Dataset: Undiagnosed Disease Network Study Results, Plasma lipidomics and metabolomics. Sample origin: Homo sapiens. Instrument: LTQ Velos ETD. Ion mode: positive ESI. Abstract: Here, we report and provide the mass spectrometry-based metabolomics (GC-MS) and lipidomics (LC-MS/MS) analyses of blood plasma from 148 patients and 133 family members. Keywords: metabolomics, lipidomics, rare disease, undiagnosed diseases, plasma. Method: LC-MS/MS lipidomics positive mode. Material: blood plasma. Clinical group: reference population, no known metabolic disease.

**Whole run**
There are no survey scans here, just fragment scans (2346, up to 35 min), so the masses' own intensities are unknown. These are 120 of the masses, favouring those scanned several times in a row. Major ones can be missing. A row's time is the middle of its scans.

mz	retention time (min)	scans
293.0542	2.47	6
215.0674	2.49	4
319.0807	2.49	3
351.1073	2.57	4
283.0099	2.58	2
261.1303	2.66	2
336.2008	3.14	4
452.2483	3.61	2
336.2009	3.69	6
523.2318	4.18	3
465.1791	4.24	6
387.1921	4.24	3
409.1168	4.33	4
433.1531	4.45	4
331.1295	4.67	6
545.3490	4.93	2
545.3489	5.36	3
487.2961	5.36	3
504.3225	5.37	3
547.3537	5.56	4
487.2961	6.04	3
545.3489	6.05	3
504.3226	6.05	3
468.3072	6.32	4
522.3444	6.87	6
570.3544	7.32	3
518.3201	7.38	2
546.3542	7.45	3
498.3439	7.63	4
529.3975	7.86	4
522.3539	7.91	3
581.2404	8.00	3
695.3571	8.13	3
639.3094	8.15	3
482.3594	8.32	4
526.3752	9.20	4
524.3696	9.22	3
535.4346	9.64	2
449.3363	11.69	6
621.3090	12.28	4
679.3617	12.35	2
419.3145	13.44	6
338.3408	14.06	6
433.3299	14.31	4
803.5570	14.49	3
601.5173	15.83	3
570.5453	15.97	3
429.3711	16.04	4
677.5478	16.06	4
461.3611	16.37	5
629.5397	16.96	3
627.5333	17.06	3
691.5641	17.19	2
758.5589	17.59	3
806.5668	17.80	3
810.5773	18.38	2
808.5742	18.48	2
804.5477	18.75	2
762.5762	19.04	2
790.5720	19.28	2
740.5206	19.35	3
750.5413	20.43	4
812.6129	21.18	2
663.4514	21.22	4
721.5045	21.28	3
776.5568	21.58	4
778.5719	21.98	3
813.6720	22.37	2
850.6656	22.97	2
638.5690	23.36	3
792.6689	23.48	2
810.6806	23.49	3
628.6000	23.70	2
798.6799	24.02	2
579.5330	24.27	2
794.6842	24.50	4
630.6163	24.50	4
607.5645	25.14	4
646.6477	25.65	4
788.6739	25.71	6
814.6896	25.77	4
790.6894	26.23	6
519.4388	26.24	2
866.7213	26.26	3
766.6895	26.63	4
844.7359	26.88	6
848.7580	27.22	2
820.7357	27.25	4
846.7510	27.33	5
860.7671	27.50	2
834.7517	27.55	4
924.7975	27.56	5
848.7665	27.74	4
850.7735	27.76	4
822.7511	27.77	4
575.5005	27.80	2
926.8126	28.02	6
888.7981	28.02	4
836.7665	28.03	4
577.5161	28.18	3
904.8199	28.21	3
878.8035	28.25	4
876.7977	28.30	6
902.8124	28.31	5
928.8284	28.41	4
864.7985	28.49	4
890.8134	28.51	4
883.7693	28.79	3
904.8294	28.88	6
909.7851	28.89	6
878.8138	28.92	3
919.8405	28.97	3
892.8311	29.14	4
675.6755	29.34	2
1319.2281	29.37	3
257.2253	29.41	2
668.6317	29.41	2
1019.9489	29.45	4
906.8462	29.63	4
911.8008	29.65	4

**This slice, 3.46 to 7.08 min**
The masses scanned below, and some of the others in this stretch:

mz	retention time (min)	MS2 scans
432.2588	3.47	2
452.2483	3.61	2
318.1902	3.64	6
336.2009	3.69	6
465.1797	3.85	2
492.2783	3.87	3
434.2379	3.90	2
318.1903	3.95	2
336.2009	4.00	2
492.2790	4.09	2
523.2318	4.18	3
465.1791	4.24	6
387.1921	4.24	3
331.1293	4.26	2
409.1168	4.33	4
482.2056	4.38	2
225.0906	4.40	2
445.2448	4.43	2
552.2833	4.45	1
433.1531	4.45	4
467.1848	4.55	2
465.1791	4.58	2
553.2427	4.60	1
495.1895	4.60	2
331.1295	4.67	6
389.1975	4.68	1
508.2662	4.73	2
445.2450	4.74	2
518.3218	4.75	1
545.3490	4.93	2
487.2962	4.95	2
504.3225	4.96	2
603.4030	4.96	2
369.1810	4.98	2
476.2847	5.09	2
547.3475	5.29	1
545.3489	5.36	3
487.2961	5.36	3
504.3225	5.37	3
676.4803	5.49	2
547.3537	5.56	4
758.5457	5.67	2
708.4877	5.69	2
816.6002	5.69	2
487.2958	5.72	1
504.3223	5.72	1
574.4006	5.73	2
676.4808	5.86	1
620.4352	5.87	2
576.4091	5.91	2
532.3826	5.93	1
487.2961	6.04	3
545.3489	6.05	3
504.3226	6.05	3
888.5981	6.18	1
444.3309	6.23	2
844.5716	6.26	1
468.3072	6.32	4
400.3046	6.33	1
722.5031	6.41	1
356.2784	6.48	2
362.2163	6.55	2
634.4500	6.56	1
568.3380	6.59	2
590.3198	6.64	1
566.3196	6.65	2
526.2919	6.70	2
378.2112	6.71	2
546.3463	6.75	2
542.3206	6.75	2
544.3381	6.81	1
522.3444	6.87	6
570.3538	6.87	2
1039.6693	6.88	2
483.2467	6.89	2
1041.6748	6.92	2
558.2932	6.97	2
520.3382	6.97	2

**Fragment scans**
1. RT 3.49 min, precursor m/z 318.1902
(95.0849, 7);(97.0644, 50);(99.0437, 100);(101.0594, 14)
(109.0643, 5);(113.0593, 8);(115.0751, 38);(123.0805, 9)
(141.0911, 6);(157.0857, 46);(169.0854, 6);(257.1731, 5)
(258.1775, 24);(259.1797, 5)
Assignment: Likely formula C15H24O6 ([M+NH4]+, ion C15H28NO6+). Estimated probability 0.92.
Assigned peaks:
  m/z 95.0849 C7H11+
  m/z 97.0644 C6H9O+
  m/z 99.0437 C5H7O2+
  m/z 101.0594 C5H9O2+
  m/z 109.0643 C7H9O+
  m/z 113.0593 C6H9O2+
  m/z 115.0751 C6H11O2+
  m/z 123.0805 C8H11O+ (C7H17NO5 lost)
  m/z 141.0911 C8H13O2+ (C7H15NO4 lost)
  m/z 157.0857 C8H13O3+ (C7H15NO3 lost)
  m/z 169.0854 C9H13O3+ (C6H15NO3 lost)

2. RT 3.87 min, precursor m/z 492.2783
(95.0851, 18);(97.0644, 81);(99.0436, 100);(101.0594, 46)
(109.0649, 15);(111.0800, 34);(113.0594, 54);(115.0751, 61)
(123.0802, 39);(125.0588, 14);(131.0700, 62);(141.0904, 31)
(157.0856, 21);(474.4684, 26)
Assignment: Composition C23H42NO10+; not identified further. Estimated probability 0.95.
Assigned peaks:
  m/z 95.0851 C7H11+
  m/z 97.0644 C6H9O+
  m/z 99.0436 C5H7O2+
  m/z 101.0594 C5H9O2+
  m/z 109.0649 C7H9O+
  m/z 111.0800 C7H11O+
  m/z 113.0594 C6H9O2+
  m/z 115.0751 C6H11O2+
  m/z 123.0802 C8H11O+
  m/z 125.0588 C7H9O2+
  m/z 131.0700 C6H11O3+
  m/z 141.0904 C8H13O2+
  m/z 157.0856 C8H13O3+

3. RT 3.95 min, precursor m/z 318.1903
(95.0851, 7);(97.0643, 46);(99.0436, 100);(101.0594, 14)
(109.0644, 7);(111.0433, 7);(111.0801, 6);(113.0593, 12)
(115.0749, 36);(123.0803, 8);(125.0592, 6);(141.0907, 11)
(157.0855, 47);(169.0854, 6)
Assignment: Composition C15H28NO6+; not identified further. Estimated probability 0.99.
Assigned peaks:
  m/z 95.0851 C7H11+
  m/z 97.0643 C6H9O+
  m/z 99.0436 C5H7O2+
  m/z 101.0594 C5H9O2+
  m/z 109.0644 C7H9O+
  m/z 111.0433 C6H7O2+
  m/z 111.0801 C7H11O+
  m/z 113.0593 C6H9O2+
  m/z 115.0749 C6H11O2+
  m/z 123.0803 C8H11O+ (C7H17NO5 lost)
  m/z 125.0592 C7H9O2+ (C8H19NO4 lost)
  m/z 141.0907 C8H13O2+ (C7H15NO4 lost)
  m/z 157.0855 C8H13O3+ (C7H15NO3 lost)
  m/z 169.0854 C9H13O3+ (C6H15NO3 lost)

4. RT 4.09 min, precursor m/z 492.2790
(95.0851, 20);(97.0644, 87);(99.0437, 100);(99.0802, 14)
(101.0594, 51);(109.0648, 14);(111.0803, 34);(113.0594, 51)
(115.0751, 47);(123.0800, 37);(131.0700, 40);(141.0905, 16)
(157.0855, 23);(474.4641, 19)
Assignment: Composition C23H42NO10+; not identified further. Estimated probability 0.95.
Assigned peaks:
  m/z 95.0851 C7H11+
  m/z 97.0644 C6H9O+
  m/z 99.0437 C5H7O2+
  m/z 99.0802 C6H11O+
  m/z 101.0594 C5H9O2+
  m/z 109.0648 C7H9O+
  m/z 111.0803 C7H11O+
  m/z 113.0594 C6H9O2+
  m/z 115.0751 C6H11O2+
  m/z 123.0800 C8H11O+
  m/z 131.0700 C6H11O3+
  m/z 141.0905 C8H13O2+
  m/z 157.0855 C8H13O3+

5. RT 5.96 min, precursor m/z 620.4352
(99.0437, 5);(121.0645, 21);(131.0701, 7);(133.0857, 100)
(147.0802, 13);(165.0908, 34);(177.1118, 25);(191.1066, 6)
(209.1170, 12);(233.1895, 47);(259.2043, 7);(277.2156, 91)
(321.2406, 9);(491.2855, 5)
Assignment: Likely formula C32H58O10 ([M+NH4]+, ion C32H62NO10+). Estimated probability 1.00. Class: Benzene and substituted derivatives.
Assigned peaks:
  m/z 99.0437 C5H7O2+
  m/z 121.0645 C8H9O+
  m/z 131.0701 C6H11O3+
  m/z 133.0857 C6H13O3+
  m/z 147.0802 C10H11O+
  m/z 165.0908 C10H13O2+
  m/z 177.1118 C8H17O4+
  m/z 191.1066 C12H15O2+
  m/z 209.1170 C12H17O3+
  m/z 233.1895 C16H25O+
  m/z 259.2043 C18H27O+
  m/z 277.2156 C18H29O2+
  m/z 321.2406 C20H33O3+
  m/z 491.2855 C24H43O10+ (C8H19N lost)
Structure candidates for C32H58O10 [M+NH4]+, most likely first:
  Igepal CA, CC(C)(C)CC(C)(C)c1ccc(OCCOCCOCCOCCOCCOCCOCCOCCOCCO)cc1, p=44%
  CCCCCCCCc1ccc(OCCOCCOCCOCCOCCOCCOCCOCCOCCO)cc1, p=14%
  other, p=42%

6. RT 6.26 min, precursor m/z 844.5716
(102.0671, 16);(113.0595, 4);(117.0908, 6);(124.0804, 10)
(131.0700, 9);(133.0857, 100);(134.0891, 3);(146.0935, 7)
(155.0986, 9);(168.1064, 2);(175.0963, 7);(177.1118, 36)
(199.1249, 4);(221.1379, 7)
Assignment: Fragments with one fitting formula: 133.0857 C6H13O3+, 131.0700 C6H11O3+, 117.0908 C6H13O2+. Possible markers: 133.0857 (polyethylene glycol unit). No confident formula. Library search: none.

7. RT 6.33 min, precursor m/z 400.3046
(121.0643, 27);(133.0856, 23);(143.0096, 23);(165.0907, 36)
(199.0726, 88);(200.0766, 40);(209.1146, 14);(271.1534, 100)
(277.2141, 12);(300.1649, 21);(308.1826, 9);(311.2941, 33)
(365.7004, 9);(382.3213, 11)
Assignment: [M+NH4]+ of C22H38O5; best candidate, uncertain: Triton X-45(n=4), CC(C)(C)CC(C)(C)c1ccc(OCCOCCOCCOCCO)cc1. Estimated probability 0.70. Class: Benzene and substituted derivatives.
Assigned peaks:
  m/z 121.0643 C8H9O+
  m/z 165.0907 C10H13O2+
  m/z 271.1534 C14H23O5+ (C8H19N lost)
  m/z 311.2941 C20H39O2+ (C2H3NO3 lost)
Structure candidates for C22H38O5 [M+NH4]+, most likely first:
  Triton X-45(n=4), CC(C)(C)CC(C)(C)c1ccc(OCCOCCOCCOCCO)cc1, p=70%
  other, p=30%

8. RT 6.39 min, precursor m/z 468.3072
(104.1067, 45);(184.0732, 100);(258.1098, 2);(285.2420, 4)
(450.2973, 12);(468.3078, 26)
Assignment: LPC 14:0, C22H46NO7P, [M+H]+; lysophosphatidylcholine by its class-specific fragments.
Assigned peaks:
  m/z 104.1067 C5H14NO+
  m/z 184.0732 C5H15NO4P+
  m/z 450.2973 C22H45NO6P+ (H2O lost)
  m/z 468.3078 precursor

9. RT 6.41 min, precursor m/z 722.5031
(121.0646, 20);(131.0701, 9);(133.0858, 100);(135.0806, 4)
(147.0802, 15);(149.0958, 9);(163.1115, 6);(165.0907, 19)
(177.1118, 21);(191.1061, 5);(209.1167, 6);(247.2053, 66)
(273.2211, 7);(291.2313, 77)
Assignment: [M+NH4]+ of C37H68O12; a weak lead is CCCCCCCCCc1ccc(OCCOCCOCCOCCOCCOCCOCCOCCOCCOCCOCCO)cc1 or something close to it. Estimated probability 0.53. Class: Phenol ethers.
Assigned peaks:
  m/z 121.0646 C8H9O+
  m/z 131.0701 C6H11O3+
  m/z 133.0858 C6H13O3+
  m/z 135.0806 C9H11O+
  m/z 147.0802 C10H11O+
  m/z 149.0958 C10H13O+
  m/z 163.1115 C11H15O+
  m/z 165.0907 C10H13O2+
  m/z 177.1118 C8H17O4+
  m/z 191.1061 C12H15O2+
  m/z 209.1167 C12H17O3+
  m/z 247.2053 C17H27O+
  m/z 273.2211 C19H29O+
  m/z 291.2313 C19H31O2+
Structure candidates for C37H68O12 [M+NH4]+, most likely first:
  CCCCCCCCCc1ccc(OCCOCCOCCOCCOCCOCCOCCOCCOCCOCCOCCO)cc1, p=39%
  CCCCCCC(C)(C)c1ccc(OCCOCCOCCOCCOCCOCCOCCOCCOCCOCCOCCO)cc1, p=5%
  CCC(C)CCC(CC)c1ccc(OCCOCCOCCOCCOCCOCCOCCOCCOCCOCCOCCO)cc1, p=5%
  CCCCCC(C)(CC)c1ccc(OCCOCCOCCOCCOCCOCCOCCOCCOCCOCCOCCO)cc1, p=4%
  other, p=47%

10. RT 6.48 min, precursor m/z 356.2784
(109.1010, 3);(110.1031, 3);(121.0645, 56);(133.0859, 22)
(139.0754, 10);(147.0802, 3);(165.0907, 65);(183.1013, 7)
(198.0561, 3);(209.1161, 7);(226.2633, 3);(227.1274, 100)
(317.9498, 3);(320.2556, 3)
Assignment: Composition C20H38NO4+; not identified further. Estimated probability 1.00. Class: Benzene and substituted derivatives.
Assigned peaks:
  m/z 121.0645 C8H9O+
  m/z 139.0754 C8H11O2+
  m/z 165.0907 C10H13O2+
  m/z 183.1013 C10H15O3+ (C10H23NO lost)
  m/z 227.1274 C12H19O4+ (C8H19N lost)

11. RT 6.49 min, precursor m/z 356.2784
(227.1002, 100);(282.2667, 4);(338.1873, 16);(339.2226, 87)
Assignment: Composition C20H38NO4+; not identified further. A better scan would help confirm this. Much of the strong signal is not assigned to this ion.

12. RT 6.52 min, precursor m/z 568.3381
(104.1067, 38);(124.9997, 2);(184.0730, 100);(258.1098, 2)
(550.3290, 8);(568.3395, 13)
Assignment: Lipid: LPC 22:6 (C30H50NO7P, [M+H]+).
Assigned peaks:
  m/z 104.1067 C5H14NO+
  m/z 184.0730 C5H15NO4P+
  m/z 550.3290 C30H49NO6P+ (H2O lost)
  m/z 568.3395 precursor

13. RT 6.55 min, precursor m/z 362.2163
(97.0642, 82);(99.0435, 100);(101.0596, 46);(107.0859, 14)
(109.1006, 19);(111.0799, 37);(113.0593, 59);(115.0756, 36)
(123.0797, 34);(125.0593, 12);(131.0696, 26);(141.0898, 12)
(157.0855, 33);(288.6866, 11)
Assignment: Likely formula C17H28O7 ([M+NH4]+, ion C17H32NO7+). Estimated probability 0.78.
Assigned peaks:
  m/z 97.0642 C6H9O+
  m/z 99.0435 C5H7O2+
  m/z 101.0596 C5H9O2+
  m/z 107.0859 C8H11+
  m/z 109.1006 C8H13+
  m/z 111.0799 C7H11O+
  m/z 113.0593 C6H9O2+
  m/z 115.0756 C6H11O2+
  m/z 123.0797 C8H11O+
  m/z 125.0593 C7H9O2+
  m/z 131.0696 C6H11O3+
  m/z 141.0898 C8H13O2+
  m/z 157.0855 C8H13O3+

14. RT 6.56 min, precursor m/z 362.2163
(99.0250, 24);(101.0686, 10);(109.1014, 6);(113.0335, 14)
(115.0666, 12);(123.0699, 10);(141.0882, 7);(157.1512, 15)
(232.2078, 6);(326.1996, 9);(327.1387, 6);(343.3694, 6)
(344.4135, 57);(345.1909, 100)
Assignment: Composition C17H32NO7+; not identified further. A better scan would help confirm this.

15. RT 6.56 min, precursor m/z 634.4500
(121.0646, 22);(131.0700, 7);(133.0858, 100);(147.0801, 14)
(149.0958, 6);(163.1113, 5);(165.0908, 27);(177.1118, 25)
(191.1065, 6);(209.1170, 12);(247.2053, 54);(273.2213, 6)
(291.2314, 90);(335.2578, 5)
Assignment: [M+NH4]+ of C33H60O10; best candidate, uncertain: Nonoxynol-9, CCCCCCCCCc1ccc(OCCOCCOCCOCCOCCOCCOCCOCCOCCO)cc1. Estimated probability 0.52. Class: Phenol ethers.
Assigned peaks:
  m/z 121.0646 C8H9O+
  m/z 131.0700 C6H11O3+
  m/z 133.0858 C6H13O3+
  m/z 147.0801 C10H11O+
  m/z 149.0958 C10H13O+
  m/z 163.1113 C11H15O+
  m/z 165.0908 C10H13O2+
  m/z 177.1118 C8H17O4+
  m/z 191.1065 C12H15O2+
  m/z 209.1170 C12H17O3+
  m/z 247.2053 C17H27O+
  m/z 273.2213 C19H29O+
  m/z 291.2314 C19H31O2+
  m/z 335.2578 C21H35O3+
Structure candidates for C33H60O10 [M+NH4]+, most likely first:
  Nonoxynol-9, CCCCCCCCCc1ccc(OCCOCCOCCOCCOCCOCCOCCOCCOCCO)cc1, p=52%
  CCC(C)CCC(CC)c1ccc(OCCOCCOCCOCCOCCOCCOCCOCCOCCO)cc1, p=7%
  CCC(C)CC(C)(CC)c1ccc(OCCOCCOCCOCCOCCOCCOCCOCCOCCO)cc1, p=6%
  CCCCCCC(C)(C)c1ccc(OCCOCCOCCOCCOCCOCCOCCOCCOCCO)cc1, p=5%
  other, p=30%

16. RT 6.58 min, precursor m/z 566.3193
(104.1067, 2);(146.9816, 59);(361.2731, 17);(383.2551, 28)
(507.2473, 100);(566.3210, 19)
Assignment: Likely the lipid LPC 20:4 (C28H50NO7P, [M+Na]+). Estimated probability 0.89.
Assigned peaks:
  m/z 146.9816 C2H5NaO4P+
  m/z 361.2731 C23H37O3+
  m/z 507.2473 C25H41NaO7P+ (C3H9N lost)
  m/z 566.3210 precursor

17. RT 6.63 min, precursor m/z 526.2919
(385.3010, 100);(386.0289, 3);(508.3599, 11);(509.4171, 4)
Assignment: Composition C27H45NO7P+; not identified further. Estimated probability 0.93. Class: Glycerophospholipids. A better scan would help confirm this.

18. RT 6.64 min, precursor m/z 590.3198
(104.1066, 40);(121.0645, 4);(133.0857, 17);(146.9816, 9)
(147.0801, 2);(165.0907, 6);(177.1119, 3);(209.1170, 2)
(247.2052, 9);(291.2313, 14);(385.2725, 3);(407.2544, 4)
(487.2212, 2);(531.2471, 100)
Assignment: Comes out with scan 12, and the two masses fit one molecule, C30H50NO7P, as [M+H]+ there and [M+Na]+ here. Tentatively the lipid LPC 22:6 (C30H50NO7P, [M+Na]+). Estimated probability 0.64.
Assigned peaks:
  m/z 104.1066 C5H14NO+
  m/z 121.0645 C8H9O+
  m/z 146.9816 C2H5NaO4P+
  m/z 165.0907 C10H13O2+
  m/z 247.2052 C17H27O+
  m/z 291.2313 C19H31O2+
  m/z 531.2471 C27H41NaO7P+ (C3H9N lost)

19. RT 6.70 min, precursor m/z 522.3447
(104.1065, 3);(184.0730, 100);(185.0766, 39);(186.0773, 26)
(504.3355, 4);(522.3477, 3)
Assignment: Tentatively the lipid LPC 18:2 (C26H50NO7P, [M+H]+). What was isolated is the M+2 isotope of that ion. Estimated probability 0.65.

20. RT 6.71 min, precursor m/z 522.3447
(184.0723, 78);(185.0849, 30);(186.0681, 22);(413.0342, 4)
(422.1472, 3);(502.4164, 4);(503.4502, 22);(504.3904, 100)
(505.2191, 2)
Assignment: Ion formula probably C26H51NO7P+. What was isolated is the M+2 isotope of that ion.

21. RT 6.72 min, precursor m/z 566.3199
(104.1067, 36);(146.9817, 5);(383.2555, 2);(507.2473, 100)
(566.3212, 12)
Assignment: Likely the lipid LPC 20:4 (C28H50NO7P, [M+Na]+). Estimated probability 0.89.
Assigned peaks:
  m/z 104.1067 C5H14NO+
  m/z 146.9817 C2H5NaO4P+
  m/z 507.2473 C25H41NaO7P+ (C3H9N lost)
  m/z 566.3212 precursor

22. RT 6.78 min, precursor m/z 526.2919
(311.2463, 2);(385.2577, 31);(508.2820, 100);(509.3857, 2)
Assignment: [M+H]+ of C30H35N7O2; a weak lead is Almonertinib, C=CC(=O)Nc1cc(Nc2nccc(-c3cn(C4CC4)c4ccccc34)n2)c(OC)cc1N(C)CCN(C)C or something close to it. A better scan would help confirm this. Estimated probability 0.60.
Assigned peaks:
  m/z 508.2820 C30H34N7O+ (H2O lost)
Structure candidates for C30H35N7O2 [M+H]+, most likely first:
  Almonertinib, C=CC(=O)Nc1cc(Nc2nccc(-c3cn(C4CC4)c4ccccc34)n2)c(OC)cc1N(C)CCN(C)C, p=16%
  other, p=84%

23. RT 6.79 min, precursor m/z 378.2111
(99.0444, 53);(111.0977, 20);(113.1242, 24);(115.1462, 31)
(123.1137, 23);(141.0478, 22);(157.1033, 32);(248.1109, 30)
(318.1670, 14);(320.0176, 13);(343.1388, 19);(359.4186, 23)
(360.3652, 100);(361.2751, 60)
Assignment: Fragments with one fitting formula: 99.0444 C5H7O2+. No confident formula. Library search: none.

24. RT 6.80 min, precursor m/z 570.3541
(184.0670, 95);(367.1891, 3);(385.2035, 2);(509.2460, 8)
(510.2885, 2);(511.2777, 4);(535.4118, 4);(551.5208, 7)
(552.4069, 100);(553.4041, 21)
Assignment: Composition C30H53NO7P+; not identified further. A better scan would help confirm this. Much of the strong signal is not assigned to this ion.

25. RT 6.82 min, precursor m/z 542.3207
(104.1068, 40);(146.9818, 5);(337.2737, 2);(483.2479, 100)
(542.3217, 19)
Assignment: Likely formula C26H50NO7P ([M+Na]+, ion C26H50NNaO7P+). Estimated probability 0.97.
Assigned peaks:
  m/z 104.1068 C5H14NO+
  m/z 146.9818 C2H5NaO4P+
  m/z 483.2479 C23H41NaO7P+ (C3H9N lost)
  m/z 542.3217 precursor

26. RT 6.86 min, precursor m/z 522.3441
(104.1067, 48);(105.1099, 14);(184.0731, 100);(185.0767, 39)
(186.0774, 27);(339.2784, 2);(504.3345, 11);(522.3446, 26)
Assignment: Tentatively the lipid LPC 18:2 (C26H50NO7P, [M+H]+). What was isolated is the M+2 isotope of that ion. Estimated probability 0.64.

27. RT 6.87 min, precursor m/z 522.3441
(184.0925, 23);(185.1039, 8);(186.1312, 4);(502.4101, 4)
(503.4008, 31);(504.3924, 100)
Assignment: Ion formula probably C26H51NO7P+. What was isolated is the M+2 isotope of that ion.

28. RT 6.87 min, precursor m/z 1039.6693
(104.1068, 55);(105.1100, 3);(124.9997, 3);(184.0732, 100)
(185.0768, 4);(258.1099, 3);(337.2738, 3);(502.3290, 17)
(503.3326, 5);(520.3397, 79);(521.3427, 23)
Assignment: Ion formula probably C52H101N2O14P2+. Estimated probability 0.84.
Assigned peaks:
  m/z 104.1068 C5H14NO+
  m/z 184.0732 C5H15NO4P+

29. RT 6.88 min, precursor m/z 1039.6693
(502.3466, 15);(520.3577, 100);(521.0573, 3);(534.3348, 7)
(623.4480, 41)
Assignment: Ion formula probably C52H101N2O14P2+. A better scan would help confirm this. Much of the strong signal is not assigned to this ion.

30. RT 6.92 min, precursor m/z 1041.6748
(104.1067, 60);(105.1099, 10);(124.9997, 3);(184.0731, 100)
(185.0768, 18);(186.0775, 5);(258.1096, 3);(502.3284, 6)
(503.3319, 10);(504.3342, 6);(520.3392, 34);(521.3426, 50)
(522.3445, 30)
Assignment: Ion formula probably C52H101N2O14P2+. What was isolated is the M+2 isotope of that ion. Estimated probability 0.80.

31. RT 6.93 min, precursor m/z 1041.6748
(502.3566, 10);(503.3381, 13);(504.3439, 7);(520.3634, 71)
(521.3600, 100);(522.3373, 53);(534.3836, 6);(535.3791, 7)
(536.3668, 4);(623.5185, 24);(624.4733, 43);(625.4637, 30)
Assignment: Ion formula probably C52H101N2O14P2+. What was isolated is the M+2 isotope of that ion.

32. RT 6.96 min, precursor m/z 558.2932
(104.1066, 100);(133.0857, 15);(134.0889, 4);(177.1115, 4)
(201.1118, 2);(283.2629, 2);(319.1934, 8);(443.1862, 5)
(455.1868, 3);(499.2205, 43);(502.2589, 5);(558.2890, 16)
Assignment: Tentatively the lipid LPC 18:2 (C26H50NO7P, [M+K]+). This ion alone may not settle the call. Estimated probability 0.53.
Assigned peaks:
  m/z 104.1066 C5H14NO+
  m/z 499.2205 C23H41KO7P+ (C3H9N lost)
  m/z 558.2890 precursor

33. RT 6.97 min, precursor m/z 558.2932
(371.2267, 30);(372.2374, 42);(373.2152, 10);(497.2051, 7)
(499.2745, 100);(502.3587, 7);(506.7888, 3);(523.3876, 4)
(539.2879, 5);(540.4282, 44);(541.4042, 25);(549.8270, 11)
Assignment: Ion formula probably C26H50KNO7P+. This ion alone may not settle the call. Much of the strong signal is not assigned to this ion.

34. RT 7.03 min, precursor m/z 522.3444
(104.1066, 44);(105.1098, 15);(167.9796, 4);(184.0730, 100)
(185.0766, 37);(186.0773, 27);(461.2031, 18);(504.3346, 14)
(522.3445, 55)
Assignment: Tentatively the lipid LPC 18:2 (C26H50NO7P, [M+H]+). What was isolated is the M+2 isotope of that ion. Estimated probability 0.52.

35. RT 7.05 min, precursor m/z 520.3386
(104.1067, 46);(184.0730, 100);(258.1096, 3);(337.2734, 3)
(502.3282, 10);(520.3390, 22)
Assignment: Appears at about the same time as scan 32, and the two masses fit one molecule, C26H50NO7P, as [M+K]+ there and [M+H]+ here. Lipid: LPC 18:2 (C26H50NO7P, [M+H]+).
Assigned peaks:
  m/z 104.1067 C5H14NO+
  m/z 184.0730 C5H15NO4P+
  m/z 502.3282 C26H49NO6P+ (H2O lost)
  m/z 520.3390 precursor

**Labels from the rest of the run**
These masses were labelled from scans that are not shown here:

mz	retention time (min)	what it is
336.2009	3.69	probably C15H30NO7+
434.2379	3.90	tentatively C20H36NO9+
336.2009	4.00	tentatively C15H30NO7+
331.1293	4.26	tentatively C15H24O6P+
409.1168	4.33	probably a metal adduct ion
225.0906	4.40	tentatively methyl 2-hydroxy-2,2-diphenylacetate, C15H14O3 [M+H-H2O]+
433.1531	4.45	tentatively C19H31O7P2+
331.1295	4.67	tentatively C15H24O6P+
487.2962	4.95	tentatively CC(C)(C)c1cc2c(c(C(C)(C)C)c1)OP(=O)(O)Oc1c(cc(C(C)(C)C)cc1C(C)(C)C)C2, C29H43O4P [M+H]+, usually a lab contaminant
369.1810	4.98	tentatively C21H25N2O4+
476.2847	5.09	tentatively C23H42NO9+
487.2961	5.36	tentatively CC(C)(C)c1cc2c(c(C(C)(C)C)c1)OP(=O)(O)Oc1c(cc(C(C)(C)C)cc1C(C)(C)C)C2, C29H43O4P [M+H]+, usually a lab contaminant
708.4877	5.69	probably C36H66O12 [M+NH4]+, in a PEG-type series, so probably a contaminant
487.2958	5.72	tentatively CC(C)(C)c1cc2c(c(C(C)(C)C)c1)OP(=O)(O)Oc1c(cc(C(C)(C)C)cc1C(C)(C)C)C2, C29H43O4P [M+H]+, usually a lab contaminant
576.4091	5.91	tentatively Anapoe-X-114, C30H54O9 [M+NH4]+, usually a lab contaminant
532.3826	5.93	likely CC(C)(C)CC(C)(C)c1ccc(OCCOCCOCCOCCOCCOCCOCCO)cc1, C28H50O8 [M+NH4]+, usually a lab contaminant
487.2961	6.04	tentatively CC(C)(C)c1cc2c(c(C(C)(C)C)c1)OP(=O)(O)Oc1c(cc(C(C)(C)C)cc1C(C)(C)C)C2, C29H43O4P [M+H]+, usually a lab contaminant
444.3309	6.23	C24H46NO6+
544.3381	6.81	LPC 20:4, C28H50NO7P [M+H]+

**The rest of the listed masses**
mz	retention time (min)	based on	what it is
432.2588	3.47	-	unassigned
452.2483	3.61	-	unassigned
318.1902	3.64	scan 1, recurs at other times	probably C15H24O6 [M+NH4]+ (perhaps background, or a peak's tail)
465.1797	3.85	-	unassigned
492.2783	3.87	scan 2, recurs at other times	C23H42NO10+ (perhaps background, or a peak's tail)
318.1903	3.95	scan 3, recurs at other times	C15H28NO6+ (perhaps background, or a peak's tail)
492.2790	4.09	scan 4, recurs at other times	C23H42NO10+ (perhaps background, or a peak's tail)
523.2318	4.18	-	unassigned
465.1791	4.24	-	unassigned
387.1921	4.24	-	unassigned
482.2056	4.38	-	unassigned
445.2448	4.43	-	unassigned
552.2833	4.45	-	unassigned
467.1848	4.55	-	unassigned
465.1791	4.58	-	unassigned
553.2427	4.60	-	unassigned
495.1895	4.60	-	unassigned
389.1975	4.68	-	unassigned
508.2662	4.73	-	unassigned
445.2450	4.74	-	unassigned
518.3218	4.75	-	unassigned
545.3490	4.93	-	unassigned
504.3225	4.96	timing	probably [M+NH4]+ of the molecule that gives 487.2962 (C29H43O4P), usually a lab contaminant
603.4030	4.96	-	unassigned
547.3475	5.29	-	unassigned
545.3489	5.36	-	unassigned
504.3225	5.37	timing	probably [M+NH4]+ of the molecule that gives 487.2961 (C29H43O4P), usually a lab contaminant
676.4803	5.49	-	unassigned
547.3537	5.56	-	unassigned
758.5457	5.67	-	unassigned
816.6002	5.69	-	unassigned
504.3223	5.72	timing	probably [M+NH4]+ of the molecule that gives 487.2958 (C29H43O4P), usually a lab contaminant
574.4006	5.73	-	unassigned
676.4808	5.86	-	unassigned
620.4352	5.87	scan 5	probably C32H58O10 [M+NH4]+, in a PEG-type series, so probably a contaminant
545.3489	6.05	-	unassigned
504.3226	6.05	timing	probably [M+NH4]+ of the molecule that gives 487.2961 (C29H43O4P), usually a lab contaminant
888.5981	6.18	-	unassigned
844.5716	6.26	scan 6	unassigned
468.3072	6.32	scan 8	LPC 14:0, C22H46NO7P [M+H]+
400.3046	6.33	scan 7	tentatively Triton X-45(n=4), C22H38O5 [M+NH4]+, usually a lab contaminant
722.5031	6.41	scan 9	tentatively CCCCCCCCCc1ccc(OCCOCCOCCOCCOCCOCCOCCOCCOCCOCCOCCO)cc1 or an isomer, C37H68O12 [M+NH4]+, usually a lab contaminant
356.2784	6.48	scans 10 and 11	C20H38NO4+
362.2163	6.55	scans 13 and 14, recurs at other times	probably C17H28O7 [M+NH4]+ (perhaps background, or a peak's tail)
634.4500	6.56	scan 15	tentatively Nonoxynol-9, C33H60O10 [M+NH4]+, usually a lab contaminant
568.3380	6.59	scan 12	LPC 22:6, C30H50NO7P [M+H]+
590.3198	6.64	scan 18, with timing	probably [M+Na]+ of the molecule that gives 568.3380 (LPC 22:6)
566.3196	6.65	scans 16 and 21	likely LPC 20:4, C28H50NO7P [M+Na]+
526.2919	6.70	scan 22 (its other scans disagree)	tentatively Almonertinib or an isomer, C30H35N7O2 [M+H]+
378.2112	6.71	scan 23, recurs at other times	unassigned (perhaps background, or a peak's tail)
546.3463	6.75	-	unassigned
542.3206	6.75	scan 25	probably C26H50NO7P [M+Na]+
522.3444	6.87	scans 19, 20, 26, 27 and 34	perhaps an isotope peak of C26H51NO7P+
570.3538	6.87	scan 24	probably C30H53NO7P+ (the spectrum may be mixed)
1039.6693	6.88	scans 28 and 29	tentatively C52H101N2O14P2+
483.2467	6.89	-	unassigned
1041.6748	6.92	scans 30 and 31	perhaps an isotope peak of C52H101N2O14P2+
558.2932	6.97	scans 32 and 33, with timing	probably [M+K]+ of the molecule that gives 520.3382 (LPC 18:2)
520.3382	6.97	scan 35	LPC 18:2, C26H50NO7P [M+H]+

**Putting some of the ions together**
- At 4.95 min, 2 masses probably come from one molecule, tentatively CC(C)(C)c1cc2c(c(C(C)(C)C)c1)OP(=O)(O)Oc1c(cc(C(C)(C)C)cc1C(C)(C)C)C2 (C29H43O4P), usually a lab contaminant: 487.2962 [M+H]+ and 504.3225 [M+NH4]+.
- At 5.36 min, 2 masses probably come from one molecule, tentatively CC(C)(C)c1cc2c(c(C(C)(C)C)c1)OP(=O)(O)Oc1c(cc(C(C)(C)C)cc1C(C)(C)C)C2 (C29H43O4P), usually a lab contaminant: 487.2961 [M+H]+ and 504.3225 [M+NH4]+.
- At 5.72 min, 2 masses probably come from one molecule, tentatively CC(C)(C)c1cc2c(c(C(C)(C)C)c1)OP(=O)(O)Oc1c(cc(C(C)(C)C)cc1C(C)(C)C)C2 (C29H43O4P), usually a lab contaminant: 487.2958 [M+H]+ and 504.3223 [M+NH4]+.
- At 6.04 min, 2 masses probably come from one molecule, tentatively CC(C)(C)c1cc2c(c(C(C)(C)C)c1)OP(=O)(O)Oc1c(cc(C(C)(C)C)cc1C(C)(C)C)C2 (C29H43O4P), usually a lab contaminant: 487.2961 [M+H]+ and 504.3226 [M+NH4]+.
- At 6.59 min, 2 masses probably come from one molecule, LPC 22:6 (C30H50NO7P): 568.3380 [M+H]+ and 590.3198 [M+Na]+.
- At 6.97 min, 2 masses probably come from one molecule, LPC 18:2 (C26H50NO7P): 520.3382 [M+H]+ and 558.2932 [M+K]+.